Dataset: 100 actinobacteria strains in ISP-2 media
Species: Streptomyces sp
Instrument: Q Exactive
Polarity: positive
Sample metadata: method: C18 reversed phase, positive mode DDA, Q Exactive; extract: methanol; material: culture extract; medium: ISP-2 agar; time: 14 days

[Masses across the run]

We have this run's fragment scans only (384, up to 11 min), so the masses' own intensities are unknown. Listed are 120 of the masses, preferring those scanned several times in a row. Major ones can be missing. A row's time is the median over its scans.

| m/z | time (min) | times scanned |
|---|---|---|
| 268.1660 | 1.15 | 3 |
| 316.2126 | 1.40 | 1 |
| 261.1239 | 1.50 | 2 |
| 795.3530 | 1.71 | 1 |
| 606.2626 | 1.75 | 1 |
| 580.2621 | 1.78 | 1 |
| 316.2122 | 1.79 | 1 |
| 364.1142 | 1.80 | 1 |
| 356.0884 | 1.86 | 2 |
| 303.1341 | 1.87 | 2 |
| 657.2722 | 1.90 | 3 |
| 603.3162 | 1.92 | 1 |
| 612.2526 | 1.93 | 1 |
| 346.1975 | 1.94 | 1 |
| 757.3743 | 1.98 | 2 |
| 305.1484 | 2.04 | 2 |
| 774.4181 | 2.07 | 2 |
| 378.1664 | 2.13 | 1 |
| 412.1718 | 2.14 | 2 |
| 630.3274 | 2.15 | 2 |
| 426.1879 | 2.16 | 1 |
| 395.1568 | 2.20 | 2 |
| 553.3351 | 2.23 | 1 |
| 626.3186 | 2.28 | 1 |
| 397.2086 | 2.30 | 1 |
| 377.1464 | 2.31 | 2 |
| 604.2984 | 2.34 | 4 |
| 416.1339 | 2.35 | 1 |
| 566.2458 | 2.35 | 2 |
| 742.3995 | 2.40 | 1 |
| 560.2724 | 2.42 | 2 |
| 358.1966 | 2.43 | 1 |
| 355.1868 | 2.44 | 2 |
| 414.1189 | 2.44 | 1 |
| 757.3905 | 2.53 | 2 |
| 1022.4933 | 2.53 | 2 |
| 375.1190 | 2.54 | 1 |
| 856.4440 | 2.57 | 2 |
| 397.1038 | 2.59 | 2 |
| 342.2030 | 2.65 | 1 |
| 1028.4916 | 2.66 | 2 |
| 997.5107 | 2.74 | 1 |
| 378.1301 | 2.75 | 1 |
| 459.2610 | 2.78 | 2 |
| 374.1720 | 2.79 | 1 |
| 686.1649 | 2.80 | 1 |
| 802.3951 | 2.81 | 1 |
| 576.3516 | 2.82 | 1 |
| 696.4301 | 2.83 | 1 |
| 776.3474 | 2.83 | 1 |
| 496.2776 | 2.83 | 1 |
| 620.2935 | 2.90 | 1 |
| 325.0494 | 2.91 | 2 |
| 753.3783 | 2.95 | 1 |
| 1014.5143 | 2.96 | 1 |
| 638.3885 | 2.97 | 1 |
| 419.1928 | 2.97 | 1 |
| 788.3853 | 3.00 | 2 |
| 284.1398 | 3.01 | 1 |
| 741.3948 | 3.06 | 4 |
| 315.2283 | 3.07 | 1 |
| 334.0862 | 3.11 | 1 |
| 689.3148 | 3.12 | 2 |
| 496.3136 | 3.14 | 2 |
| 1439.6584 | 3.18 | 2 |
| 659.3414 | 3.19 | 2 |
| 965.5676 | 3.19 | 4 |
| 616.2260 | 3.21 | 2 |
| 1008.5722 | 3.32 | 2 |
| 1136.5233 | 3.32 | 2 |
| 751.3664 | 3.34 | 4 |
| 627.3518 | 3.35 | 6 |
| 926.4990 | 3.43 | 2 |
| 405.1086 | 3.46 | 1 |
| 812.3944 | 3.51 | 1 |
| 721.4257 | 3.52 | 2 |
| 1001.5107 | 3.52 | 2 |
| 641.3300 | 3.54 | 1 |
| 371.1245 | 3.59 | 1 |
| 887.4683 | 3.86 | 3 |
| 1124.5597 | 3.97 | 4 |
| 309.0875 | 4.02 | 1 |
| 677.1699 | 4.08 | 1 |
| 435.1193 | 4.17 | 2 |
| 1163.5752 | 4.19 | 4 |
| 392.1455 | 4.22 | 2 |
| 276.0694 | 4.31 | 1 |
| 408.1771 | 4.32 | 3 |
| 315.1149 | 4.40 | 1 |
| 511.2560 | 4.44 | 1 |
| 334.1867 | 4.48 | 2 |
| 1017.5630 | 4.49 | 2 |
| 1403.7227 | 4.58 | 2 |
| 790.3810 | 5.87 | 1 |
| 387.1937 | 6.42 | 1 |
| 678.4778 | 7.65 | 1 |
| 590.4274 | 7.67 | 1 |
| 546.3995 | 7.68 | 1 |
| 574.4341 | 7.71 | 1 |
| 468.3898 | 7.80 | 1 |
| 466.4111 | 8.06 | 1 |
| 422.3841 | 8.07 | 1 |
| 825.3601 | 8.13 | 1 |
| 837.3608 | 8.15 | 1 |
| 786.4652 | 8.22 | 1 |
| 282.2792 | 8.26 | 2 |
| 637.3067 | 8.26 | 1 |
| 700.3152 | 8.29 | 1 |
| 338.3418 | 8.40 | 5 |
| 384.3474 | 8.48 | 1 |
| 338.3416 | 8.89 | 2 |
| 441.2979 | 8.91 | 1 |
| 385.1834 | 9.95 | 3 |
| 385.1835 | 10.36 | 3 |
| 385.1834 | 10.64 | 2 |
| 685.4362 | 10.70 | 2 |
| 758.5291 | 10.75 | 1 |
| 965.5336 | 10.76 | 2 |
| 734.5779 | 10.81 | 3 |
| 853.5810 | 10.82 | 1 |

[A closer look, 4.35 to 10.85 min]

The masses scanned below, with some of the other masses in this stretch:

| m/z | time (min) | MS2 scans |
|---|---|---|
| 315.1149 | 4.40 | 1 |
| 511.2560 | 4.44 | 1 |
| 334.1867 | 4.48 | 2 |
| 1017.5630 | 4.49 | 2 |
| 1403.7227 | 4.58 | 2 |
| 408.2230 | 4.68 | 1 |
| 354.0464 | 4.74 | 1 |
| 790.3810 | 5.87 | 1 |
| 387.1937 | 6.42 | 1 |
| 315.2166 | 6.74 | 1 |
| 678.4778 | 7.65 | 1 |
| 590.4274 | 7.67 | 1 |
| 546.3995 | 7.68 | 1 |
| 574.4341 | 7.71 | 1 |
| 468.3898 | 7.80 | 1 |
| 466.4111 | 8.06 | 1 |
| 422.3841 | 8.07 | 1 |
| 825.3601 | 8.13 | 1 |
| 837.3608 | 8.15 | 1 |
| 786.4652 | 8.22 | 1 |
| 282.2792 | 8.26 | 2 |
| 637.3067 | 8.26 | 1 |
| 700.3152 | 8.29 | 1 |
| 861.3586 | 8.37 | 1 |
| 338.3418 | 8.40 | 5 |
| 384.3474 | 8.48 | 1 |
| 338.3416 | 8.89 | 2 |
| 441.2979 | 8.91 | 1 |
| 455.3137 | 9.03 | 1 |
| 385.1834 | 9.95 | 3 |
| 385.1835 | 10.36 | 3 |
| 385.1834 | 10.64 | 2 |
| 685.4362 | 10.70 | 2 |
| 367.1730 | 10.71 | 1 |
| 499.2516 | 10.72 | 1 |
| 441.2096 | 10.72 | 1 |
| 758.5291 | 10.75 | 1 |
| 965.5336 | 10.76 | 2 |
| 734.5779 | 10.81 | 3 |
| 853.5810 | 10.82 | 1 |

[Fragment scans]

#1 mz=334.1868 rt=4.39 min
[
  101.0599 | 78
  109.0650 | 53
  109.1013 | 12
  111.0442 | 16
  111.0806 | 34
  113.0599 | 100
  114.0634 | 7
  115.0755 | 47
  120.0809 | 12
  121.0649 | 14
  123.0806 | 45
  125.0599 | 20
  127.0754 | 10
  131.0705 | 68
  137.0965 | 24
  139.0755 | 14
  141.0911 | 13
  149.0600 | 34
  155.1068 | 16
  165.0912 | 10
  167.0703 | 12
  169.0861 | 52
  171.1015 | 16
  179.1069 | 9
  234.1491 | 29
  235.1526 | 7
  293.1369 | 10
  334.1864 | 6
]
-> Best ion formula, uncertain: C15H28NO7+.

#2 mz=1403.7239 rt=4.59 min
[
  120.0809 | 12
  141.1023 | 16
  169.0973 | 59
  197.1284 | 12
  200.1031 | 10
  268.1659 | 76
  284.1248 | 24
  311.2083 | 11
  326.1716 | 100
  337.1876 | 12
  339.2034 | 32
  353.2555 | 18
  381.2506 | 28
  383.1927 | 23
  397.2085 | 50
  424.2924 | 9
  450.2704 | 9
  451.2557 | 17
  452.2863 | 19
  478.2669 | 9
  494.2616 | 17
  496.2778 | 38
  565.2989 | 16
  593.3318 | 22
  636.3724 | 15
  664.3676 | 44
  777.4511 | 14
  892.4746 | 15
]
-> Small ions: 169.0973 C8H13N2O2+, 141.1023 C7H13N2O+, 120.0809 C8H10N+. No confident formula. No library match.

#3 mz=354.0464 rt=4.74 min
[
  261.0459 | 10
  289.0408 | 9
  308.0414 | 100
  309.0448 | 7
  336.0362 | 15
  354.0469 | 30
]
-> Precursor loses H2O to 336.0362, CH2O2 to 308.0414. Best ion formula, uncertain: C15H16NO5S2+.

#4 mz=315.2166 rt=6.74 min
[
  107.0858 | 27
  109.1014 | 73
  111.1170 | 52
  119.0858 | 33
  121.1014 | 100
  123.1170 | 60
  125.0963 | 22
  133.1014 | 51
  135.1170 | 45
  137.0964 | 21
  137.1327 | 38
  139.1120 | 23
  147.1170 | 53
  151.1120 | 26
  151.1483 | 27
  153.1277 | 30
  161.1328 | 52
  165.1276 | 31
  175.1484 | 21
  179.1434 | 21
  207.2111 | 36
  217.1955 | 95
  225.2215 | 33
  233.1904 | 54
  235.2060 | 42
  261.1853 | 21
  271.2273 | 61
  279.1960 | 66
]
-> Precursor loses 2 H2O to 279.1960, CO2 to 271.2273, 3 H2O to 261.1853. Best ion formula, uncertain: C17H31O5+.

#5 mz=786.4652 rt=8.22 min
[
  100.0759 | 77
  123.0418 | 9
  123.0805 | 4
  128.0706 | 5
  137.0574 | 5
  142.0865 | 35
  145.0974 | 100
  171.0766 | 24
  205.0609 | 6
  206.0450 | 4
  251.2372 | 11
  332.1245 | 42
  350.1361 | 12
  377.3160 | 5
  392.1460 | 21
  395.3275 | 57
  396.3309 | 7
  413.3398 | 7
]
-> Ion formula C41H64N5O10+; adduct and structure open.

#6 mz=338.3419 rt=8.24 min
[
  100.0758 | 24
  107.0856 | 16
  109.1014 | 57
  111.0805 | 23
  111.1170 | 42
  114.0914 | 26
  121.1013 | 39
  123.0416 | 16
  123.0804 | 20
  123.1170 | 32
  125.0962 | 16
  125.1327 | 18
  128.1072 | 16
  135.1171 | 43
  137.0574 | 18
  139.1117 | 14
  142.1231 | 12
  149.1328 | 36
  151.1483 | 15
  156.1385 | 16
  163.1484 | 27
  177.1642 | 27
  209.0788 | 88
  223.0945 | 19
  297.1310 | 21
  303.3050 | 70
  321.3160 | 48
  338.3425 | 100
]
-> Precursor loses NH3 to 321.3160, H2O + NH3 to 303.3050. Tentatively the lipid FA 22:1 amide (C22H43NO, [M+H]+).

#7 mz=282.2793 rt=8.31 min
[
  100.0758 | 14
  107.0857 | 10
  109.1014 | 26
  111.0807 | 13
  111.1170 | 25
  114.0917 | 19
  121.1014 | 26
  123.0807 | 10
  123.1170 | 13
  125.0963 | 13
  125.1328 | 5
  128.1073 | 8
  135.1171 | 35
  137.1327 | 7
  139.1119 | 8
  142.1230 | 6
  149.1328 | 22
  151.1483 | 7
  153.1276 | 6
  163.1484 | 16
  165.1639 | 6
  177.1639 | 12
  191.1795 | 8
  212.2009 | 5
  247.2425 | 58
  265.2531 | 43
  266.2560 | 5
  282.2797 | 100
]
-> Precursor loses NH3 to 265.2531, H2O + NH3 to 247.2425. Tentatively the lipid FA 18:1 amide (C18H35NO, [M+H]+).

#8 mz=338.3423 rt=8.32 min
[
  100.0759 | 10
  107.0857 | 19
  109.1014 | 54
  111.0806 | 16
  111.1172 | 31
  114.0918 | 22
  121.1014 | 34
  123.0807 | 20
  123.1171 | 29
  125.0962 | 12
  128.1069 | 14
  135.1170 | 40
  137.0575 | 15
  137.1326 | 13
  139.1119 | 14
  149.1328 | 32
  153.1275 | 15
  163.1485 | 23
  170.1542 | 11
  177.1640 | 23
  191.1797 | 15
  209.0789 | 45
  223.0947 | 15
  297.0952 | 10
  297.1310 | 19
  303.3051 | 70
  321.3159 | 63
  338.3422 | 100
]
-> Precursor loses NH3 to 321.3159, H2O + NH3 to 303.3051. Tentatively the lipid FA 22:1 amide (C22H43NO, [M+H]+).

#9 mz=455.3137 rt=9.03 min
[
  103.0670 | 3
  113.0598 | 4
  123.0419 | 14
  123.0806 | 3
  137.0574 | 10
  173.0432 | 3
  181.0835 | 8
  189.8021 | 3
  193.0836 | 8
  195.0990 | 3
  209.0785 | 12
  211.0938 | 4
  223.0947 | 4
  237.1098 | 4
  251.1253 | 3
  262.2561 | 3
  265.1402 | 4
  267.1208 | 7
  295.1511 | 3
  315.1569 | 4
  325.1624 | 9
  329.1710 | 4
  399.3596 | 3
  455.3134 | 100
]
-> Best ion formula, uncertain: C27H44NaO4+. This ion alone may not settle the call.

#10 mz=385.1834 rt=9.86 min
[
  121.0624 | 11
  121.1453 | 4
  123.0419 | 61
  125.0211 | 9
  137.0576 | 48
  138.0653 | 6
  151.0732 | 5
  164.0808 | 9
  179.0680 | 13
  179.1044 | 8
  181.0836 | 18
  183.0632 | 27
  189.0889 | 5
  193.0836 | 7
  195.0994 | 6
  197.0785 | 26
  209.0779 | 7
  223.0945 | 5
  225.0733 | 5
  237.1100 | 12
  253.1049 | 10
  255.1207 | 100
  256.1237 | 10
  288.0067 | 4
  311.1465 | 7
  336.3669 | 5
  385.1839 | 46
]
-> Best ion formula, uncertain: C17H30NaO8+.

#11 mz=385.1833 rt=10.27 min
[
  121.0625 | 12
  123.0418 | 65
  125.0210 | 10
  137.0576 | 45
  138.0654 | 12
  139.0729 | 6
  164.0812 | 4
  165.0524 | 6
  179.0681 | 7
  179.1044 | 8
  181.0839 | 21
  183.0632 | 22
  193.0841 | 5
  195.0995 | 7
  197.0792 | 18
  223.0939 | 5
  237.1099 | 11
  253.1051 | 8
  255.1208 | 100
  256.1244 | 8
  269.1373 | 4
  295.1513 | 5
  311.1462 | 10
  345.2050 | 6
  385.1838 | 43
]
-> Best ion formula, uncertain: C17H30NaO8+.

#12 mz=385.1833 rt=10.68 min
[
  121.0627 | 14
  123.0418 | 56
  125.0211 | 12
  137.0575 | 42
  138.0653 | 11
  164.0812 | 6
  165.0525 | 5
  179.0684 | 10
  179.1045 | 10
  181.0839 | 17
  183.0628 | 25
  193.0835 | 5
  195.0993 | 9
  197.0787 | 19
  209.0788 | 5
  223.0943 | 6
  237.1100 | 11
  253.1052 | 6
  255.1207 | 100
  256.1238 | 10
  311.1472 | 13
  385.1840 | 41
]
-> Best ion formula, uncertain: C17H30NaO8+.

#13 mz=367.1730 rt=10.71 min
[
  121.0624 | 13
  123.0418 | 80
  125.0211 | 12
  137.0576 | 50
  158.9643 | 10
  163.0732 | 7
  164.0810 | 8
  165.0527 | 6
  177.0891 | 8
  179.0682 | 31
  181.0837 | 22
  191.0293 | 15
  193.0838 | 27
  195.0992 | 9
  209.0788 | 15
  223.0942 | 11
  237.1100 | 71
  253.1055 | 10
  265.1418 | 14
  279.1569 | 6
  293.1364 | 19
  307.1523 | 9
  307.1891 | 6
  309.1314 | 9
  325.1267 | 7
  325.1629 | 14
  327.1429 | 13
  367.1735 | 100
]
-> Precursor loses C2H2O to 325.1629, C2H4O2 to 307.1523. Likely formula C17H28O7 ([M+Na]+, ion C17H28NaO7+).

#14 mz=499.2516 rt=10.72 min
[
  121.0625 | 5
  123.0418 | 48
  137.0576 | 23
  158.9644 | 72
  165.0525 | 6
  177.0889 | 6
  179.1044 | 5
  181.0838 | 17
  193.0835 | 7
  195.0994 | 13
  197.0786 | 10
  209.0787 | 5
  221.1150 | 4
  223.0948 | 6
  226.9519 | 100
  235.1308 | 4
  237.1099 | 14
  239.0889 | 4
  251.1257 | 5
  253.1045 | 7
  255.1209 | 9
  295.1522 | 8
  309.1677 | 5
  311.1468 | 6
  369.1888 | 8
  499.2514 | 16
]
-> Best ion formula, uncertain: C23H40NaO10+. Some main peaks are unassigned, so the spectrum may be mixed.

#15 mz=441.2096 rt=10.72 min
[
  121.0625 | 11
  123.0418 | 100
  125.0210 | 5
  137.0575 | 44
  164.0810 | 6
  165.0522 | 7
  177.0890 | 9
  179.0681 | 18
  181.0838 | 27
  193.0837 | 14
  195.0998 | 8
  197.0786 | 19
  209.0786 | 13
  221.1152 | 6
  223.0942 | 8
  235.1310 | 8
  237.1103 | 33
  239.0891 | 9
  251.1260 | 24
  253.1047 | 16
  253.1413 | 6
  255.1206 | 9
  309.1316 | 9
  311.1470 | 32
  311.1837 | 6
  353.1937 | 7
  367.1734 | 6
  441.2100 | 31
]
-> Likely formula C20H34O9 ([M+Na]+, ion C20H34NaO9+).

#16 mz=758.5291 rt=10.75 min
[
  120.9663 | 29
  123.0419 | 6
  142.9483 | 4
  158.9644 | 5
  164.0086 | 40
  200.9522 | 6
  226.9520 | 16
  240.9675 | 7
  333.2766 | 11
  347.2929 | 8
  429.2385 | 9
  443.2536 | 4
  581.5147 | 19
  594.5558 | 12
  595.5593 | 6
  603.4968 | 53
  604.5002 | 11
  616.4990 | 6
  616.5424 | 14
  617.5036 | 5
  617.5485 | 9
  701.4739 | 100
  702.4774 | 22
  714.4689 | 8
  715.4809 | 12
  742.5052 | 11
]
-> Tentatively the lipid PE 34:0;O (C39H78NO9P, [M+Na]+).

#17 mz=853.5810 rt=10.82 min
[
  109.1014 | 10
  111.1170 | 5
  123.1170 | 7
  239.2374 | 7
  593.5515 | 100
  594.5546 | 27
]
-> Likely the lipid PI 35:0 (C44H85O13P, [M+H]+).

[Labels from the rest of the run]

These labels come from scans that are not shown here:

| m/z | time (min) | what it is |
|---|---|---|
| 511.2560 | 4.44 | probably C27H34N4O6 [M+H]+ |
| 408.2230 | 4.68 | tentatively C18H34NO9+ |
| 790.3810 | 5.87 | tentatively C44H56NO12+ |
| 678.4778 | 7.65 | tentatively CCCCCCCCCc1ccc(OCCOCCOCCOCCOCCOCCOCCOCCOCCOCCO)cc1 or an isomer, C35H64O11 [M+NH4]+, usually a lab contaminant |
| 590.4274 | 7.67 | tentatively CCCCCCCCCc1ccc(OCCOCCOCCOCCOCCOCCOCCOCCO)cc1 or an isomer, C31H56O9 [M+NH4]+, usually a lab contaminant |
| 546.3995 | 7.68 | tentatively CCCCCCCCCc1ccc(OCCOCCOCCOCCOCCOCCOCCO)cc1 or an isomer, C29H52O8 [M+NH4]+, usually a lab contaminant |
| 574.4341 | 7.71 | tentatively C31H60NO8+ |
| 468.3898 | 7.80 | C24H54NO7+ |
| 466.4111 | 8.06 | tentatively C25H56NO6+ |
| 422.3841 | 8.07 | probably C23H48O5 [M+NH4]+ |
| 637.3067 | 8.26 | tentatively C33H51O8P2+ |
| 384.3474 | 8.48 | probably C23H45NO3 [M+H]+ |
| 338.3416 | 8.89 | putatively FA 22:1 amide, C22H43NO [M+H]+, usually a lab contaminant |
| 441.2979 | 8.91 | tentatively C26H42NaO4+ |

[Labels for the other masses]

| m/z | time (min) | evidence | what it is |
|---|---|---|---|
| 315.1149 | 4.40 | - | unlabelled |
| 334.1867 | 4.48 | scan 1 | tentatively C15H28NO7+ |
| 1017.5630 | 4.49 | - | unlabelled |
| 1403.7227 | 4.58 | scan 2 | unlabelled |
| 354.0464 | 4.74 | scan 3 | tentatively C15H16NO5S2+ |
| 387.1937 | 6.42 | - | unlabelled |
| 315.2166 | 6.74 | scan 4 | tentatively C17H31O5+ |
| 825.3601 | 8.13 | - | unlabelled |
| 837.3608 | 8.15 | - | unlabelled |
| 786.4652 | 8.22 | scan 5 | C41H64N5O10+ |
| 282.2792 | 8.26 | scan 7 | tentatively FA 18:1 amide, C18H35NO [M+H]+, usually a lab contaminant |
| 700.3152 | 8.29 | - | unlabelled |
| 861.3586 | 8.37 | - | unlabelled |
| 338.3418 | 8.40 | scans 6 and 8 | tentatively FA 22:1 amide, C22H43NO [M+H]+, usually a lab contaminant |
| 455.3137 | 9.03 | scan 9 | tentatively C27H44NaO4+ |
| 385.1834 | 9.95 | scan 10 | tentatively C17H30NaO8+ |
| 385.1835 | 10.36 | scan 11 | tentatively C17H30NaO8+ |
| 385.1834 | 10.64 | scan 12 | tentatively C17H30NaO8+ |
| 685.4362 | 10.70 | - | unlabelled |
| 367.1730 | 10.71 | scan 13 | probably C17H28O7 [M+Na]+ |
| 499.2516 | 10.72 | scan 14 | tentatively C23H40NaO10+ (the spectrum may be mixed) |
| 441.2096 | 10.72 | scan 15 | probably C20H34O9 [M+Na]+ |
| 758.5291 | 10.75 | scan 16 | tentatively PE 34:0;O, C39H78NO9P [M+Na]+ |
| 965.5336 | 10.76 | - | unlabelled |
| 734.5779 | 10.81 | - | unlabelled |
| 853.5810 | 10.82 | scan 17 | likely PI 35:0, C44H85O13P [M+H]+ |